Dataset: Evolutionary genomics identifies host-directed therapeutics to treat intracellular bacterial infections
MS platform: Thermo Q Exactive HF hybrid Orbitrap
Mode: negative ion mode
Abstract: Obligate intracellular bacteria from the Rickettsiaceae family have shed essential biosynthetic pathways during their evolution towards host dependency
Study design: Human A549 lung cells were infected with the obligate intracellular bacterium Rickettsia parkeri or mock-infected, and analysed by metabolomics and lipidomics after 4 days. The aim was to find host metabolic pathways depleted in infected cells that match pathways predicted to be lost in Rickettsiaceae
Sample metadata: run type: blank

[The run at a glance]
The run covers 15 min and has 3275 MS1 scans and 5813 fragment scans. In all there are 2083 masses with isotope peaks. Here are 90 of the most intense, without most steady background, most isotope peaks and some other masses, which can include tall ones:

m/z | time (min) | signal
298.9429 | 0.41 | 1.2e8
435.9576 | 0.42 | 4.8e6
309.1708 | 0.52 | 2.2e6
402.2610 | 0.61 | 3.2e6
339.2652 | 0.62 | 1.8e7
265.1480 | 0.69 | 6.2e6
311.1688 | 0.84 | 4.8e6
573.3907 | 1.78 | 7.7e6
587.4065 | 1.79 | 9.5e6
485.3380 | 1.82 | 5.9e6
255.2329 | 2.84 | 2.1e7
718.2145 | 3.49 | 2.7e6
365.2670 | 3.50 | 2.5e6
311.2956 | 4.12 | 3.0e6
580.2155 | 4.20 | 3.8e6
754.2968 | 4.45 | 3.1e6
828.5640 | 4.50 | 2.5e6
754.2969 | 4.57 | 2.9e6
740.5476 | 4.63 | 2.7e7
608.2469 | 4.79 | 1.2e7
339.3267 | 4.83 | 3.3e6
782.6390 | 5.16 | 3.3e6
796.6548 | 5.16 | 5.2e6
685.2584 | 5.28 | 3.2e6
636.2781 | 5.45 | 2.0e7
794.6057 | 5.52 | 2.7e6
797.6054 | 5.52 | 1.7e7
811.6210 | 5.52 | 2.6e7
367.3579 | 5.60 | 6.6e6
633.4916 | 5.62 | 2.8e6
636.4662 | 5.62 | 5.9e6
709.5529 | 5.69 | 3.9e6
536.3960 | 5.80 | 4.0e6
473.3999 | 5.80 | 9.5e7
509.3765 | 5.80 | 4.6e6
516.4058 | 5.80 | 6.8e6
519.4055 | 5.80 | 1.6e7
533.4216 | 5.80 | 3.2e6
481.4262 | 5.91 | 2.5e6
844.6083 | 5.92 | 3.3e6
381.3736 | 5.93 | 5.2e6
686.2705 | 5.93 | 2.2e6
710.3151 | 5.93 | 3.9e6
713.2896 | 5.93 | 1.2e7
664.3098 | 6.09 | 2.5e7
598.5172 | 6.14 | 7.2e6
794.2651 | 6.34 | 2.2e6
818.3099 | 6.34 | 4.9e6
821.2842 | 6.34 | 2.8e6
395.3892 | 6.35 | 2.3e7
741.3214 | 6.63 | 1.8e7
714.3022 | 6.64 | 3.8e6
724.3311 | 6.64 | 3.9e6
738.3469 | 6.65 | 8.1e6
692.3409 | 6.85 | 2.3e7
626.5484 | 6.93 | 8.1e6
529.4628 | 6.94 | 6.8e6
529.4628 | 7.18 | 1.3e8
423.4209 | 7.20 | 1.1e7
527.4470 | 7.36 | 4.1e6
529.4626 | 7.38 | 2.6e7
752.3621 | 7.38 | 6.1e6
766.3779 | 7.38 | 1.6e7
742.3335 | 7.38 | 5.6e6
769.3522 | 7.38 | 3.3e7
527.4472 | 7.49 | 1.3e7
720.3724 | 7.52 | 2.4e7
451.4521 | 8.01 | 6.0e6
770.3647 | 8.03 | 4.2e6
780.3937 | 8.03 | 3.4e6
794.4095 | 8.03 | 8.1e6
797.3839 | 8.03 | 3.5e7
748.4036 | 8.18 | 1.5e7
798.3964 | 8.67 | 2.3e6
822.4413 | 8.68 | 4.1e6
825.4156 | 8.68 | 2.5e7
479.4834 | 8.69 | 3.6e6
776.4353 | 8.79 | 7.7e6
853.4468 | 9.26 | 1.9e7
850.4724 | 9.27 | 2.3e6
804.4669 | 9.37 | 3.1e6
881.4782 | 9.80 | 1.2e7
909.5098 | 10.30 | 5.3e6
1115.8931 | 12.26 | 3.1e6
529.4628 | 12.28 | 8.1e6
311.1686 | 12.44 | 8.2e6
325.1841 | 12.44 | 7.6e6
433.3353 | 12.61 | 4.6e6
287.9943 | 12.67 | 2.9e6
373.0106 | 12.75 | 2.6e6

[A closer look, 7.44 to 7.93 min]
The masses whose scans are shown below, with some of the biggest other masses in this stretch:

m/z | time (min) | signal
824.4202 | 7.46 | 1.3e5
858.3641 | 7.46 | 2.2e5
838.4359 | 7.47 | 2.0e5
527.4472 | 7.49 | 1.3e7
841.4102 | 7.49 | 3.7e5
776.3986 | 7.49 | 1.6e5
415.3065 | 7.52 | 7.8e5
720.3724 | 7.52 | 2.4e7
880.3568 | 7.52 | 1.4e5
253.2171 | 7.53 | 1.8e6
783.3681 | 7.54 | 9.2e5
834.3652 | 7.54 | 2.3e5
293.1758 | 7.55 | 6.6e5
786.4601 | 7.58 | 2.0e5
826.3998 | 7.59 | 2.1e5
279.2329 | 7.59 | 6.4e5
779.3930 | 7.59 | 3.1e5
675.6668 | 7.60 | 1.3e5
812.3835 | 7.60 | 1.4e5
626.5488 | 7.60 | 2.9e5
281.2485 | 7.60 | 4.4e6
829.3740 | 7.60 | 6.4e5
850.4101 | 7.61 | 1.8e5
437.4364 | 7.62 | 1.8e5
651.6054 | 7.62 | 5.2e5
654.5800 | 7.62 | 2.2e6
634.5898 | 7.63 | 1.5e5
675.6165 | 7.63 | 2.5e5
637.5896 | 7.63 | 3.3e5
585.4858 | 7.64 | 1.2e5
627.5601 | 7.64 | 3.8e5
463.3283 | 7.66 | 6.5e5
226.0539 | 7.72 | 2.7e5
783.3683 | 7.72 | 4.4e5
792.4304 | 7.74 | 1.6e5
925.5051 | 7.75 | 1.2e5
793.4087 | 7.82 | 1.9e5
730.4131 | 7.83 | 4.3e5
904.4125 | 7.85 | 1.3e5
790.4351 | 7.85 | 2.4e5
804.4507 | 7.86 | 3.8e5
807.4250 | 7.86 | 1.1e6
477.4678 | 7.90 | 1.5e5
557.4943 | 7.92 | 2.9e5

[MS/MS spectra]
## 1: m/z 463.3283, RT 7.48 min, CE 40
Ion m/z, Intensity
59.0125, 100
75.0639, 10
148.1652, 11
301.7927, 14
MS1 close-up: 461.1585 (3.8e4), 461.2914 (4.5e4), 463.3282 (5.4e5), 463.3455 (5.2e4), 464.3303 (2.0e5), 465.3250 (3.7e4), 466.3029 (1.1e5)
Ion formula probably C24H47O8-. This scan alone may not settle the call.

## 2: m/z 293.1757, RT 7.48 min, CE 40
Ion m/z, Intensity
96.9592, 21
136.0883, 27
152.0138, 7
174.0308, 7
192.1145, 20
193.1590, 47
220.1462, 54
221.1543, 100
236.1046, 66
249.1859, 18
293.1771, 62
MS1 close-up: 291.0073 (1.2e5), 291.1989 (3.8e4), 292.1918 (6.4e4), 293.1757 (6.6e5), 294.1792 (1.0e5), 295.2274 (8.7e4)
Precursor loses CO2 to 249.1859. Tentative formulas, best first: C17H25O4- 0.88. If C17H25O4-: assigned product ions: 249.1859 C16H25O2-, 221.1543 C14H21O2-, 193.1590 C13H21O-. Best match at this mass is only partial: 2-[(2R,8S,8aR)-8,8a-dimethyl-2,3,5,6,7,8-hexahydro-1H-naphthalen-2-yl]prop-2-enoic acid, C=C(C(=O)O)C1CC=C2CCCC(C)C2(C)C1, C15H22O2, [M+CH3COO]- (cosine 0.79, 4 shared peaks).

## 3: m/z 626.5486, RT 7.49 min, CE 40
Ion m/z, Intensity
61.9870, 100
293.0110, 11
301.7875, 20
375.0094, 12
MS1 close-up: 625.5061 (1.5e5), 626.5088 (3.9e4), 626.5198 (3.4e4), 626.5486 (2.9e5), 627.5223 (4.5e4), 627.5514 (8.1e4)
Reads as inorganic or metal-containing ion.

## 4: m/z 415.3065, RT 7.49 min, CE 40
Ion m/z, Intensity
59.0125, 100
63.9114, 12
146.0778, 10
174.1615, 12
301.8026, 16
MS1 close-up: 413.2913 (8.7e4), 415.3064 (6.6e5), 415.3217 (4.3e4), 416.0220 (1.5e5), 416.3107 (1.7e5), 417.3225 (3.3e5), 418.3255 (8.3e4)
Ion formula probably C23H43O6-.

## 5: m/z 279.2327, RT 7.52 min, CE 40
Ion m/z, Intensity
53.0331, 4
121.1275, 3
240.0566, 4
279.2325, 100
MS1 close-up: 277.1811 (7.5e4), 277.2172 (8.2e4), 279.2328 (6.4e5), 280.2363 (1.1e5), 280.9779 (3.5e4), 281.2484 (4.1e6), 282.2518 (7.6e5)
Ion formula probably C18H31O2-. This scan alone may not settle the call.

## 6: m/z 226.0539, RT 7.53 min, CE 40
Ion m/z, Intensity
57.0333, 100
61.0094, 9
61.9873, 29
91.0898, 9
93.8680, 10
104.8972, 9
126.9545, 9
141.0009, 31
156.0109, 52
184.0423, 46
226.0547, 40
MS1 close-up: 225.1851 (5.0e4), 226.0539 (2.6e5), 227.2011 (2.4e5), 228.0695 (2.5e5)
Ion formula probably C10H12NO3S-. This spectrum alone may not be enough to confirm it.

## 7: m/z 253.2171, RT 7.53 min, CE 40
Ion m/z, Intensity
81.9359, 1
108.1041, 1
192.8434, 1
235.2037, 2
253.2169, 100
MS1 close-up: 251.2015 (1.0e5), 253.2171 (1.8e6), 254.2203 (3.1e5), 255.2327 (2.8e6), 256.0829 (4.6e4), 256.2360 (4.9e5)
Likely formula C16H30O2 ([M-H]-, ion C16H29O2-).

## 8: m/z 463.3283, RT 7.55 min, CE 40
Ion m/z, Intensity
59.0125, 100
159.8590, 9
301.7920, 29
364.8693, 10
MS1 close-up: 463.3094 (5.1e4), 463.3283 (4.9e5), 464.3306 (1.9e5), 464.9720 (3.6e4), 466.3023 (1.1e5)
Ion formula probably C24H47O8-. This scan alone may not settle the call.

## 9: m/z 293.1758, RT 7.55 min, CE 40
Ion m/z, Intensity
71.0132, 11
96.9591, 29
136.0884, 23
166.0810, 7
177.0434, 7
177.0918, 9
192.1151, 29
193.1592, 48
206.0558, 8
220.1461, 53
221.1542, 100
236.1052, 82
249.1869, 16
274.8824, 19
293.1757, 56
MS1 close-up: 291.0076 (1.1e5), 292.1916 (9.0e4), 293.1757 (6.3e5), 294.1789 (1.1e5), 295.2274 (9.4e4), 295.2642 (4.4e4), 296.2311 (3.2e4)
The ion is best explained as C17H25O4-.
Annotated peaks:
71.0132 C3H3O2-
136.0884 C9H12O-•
177.0918 C11H13O2- loss of C6H12O2
192.1151 C12H16O2-•
193.1592 C13H21O- loss of C4H4O3
220.1461 C14H20O2-•
221.1542 C14H21O2- loss of C3H4O2
236.1052 C13H16O4-•
249.1869 C16H25O2- loss of CO2
293.1757 C17H25O4- (precursor)

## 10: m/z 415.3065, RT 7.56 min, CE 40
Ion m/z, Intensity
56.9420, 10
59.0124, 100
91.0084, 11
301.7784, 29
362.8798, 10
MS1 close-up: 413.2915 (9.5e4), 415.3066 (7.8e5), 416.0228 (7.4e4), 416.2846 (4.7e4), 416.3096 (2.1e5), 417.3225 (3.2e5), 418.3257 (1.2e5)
Ion formula probably C23H43O6-.

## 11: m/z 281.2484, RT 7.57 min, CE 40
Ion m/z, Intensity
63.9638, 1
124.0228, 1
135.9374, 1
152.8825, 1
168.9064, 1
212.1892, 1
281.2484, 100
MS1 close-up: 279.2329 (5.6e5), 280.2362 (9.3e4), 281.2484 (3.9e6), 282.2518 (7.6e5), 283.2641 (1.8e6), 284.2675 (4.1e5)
Ion formula probably C18H33O2-.

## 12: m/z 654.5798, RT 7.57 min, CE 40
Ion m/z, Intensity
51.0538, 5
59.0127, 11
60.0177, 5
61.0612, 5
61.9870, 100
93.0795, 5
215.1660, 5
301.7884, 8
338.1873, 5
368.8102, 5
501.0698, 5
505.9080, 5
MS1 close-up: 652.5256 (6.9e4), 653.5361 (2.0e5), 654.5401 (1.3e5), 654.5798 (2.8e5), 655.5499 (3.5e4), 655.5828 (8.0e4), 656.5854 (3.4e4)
Reads as inorganic or metal-containing ion. This scan alone may not settle the call.

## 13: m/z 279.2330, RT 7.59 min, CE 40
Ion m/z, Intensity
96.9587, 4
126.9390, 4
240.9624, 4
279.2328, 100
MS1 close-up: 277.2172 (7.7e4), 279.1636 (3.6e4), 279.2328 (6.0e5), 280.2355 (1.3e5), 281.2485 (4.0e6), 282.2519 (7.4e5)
Ion formula probably C18H31O2-. This scan alone may not settle the call.

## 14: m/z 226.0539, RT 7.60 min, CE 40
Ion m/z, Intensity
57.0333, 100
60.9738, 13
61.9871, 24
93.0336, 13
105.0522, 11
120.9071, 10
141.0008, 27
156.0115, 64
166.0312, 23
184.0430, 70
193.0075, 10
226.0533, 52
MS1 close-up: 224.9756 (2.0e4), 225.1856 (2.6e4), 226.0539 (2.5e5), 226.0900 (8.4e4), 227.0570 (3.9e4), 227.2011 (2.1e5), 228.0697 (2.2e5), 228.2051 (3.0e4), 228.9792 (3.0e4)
Ion formula probably C10H12NO3S-. This spectrum alone may not be enough to confirm it.

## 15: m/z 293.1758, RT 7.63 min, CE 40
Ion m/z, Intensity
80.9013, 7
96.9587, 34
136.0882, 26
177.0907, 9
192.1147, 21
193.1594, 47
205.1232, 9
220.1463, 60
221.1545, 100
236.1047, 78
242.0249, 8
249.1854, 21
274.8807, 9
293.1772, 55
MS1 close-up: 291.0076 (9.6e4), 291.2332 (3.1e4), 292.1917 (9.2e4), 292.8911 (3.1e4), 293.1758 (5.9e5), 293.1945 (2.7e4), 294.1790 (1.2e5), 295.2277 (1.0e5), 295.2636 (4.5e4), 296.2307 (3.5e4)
Precursor ion composition C17H25O4-; no structure assigned.
Annotated peaks:
192.1147 C12H16O2-•
193.1594 C13H21O- loss of C4H4O3
205.1232 C13H17O2- loss of C4H8O2
220.1463 C14H20O2-•
221.1545 C14H21O2- loss of C3H4O2
236.1047 C13H16O4-•
249.1854 C16H25O2- loss of CO2
293.1772 C17H25O4- (precursor)

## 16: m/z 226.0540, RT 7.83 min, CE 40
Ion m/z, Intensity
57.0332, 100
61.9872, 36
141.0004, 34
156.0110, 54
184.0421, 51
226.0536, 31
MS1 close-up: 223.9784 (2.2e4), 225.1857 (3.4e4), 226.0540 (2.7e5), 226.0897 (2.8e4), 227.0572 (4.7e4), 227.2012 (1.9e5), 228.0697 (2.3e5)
Ion formula probably C10H12NO3S-. This spectrum alone may not be enough to confirm it.

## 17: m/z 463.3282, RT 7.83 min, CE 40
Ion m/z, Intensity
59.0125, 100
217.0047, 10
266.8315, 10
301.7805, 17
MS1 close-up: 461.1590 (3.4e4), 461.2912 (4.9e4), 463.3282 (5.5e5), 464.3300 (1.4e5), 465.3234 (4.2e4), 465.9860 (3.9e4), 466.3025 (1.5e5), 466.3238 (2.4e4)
Ion formula probably C24H47O8-. This scan alone may not settle the call.

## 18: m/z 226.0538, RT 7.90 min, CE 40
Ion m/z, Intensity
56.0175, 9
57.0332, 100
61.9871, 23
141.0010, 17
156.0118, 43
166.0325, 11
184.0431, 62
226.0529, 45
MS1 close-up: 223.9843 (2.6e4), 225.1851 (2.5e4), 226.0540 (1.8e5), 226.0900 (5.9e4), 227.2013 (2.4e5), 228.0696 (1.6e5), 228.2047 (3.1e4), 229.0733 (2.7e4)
Ion formula probably C10H12NO3S-. This spectrum alone may not be enough to confirm it.
Annotated peaks:
141.0010 C6H5O2S- loss of C4H7NO
156.0118 C6H6NO2S- loss of C4H6O
166.0325 C8H8NOS- loss of C2H4O2
184.0431 C8H10NO2S- loss of C2H2O
226.0529 C10H12NO3S- (precursor)

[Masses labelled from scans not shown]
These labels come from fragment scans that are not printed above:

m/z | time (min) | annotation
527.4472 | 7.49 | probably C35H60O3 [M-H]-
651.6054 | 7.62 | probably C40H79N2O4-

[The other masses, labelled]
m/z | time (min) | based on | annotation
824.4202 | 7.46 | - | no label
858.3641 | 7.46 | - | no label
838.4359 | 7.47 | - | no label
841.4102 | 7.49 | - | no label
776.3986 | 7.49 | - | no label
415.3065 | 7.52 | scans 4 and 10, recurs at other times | tentatively C23H43O6- (perhaps background, or a peak's tail)
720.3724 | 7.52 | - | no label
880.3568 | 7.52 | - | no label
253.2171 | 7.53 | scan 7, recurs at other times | probably C16H30O2 [M-H]- (perhaps background, or a peak's tail)
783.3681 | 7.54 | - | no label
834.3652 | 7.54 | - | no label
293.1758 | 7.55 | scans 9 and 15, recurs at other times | C17H25O4- (perhaps background, or a peak's tail)
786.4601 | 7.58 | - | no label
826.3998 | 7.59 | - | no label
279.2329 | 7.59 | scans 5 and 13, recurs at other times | tentatively C18H31O2- (perhaps background, or a peak's tail)
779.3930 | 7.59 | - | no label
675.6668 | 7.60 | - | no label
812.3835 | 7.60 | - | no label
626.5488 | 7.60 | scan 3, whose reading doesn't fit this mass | no label
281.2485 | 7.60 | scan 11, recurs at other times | tentatively C18H33O2- (perhaps background, or a peak's tail)
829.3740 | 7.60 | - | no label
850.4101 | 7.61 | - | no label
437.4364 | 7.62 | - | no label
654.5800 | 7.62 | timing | probably [M+NO3]- of the molecule that gives 651.6054 (C38H76N2O2)
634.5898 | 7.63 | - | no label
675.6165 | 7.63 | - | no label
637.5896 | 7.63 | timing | probably [M+HCOO]- of the molecule that gives 651.6054 (C38H76N2O2)
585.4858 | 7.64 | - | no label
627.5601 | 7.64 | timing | probably [M+Cl]- of the molecule that gives 651.6054 (C38H76N2O2)
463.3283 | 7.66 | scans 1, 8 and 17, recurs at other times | tentatively C24H47O8- (perhaps background, or a peak's tail)
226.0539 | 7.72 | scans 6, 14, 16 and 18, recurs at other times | tentatively C10H12NO3S- (perhaps background, or a peak's tail)
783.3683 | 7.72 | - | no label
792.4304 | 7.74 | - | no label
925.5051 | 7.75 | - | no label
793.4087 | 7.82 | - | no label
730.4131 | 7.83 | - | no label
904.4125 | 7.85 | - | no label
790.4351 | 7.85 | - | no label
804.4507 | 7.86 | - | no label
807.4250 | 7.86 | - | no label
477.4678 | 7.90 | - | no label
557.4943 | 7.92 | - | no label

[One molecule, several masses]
- At 7.62 min, 4 masses probably come from one molecule, C38H76N2O2: 651.6054 [M+CH3COO]-, 637.5896 [M+HCOO]-, 627.5601 [M+Cl]- and 654.5800 [M+NO3]-.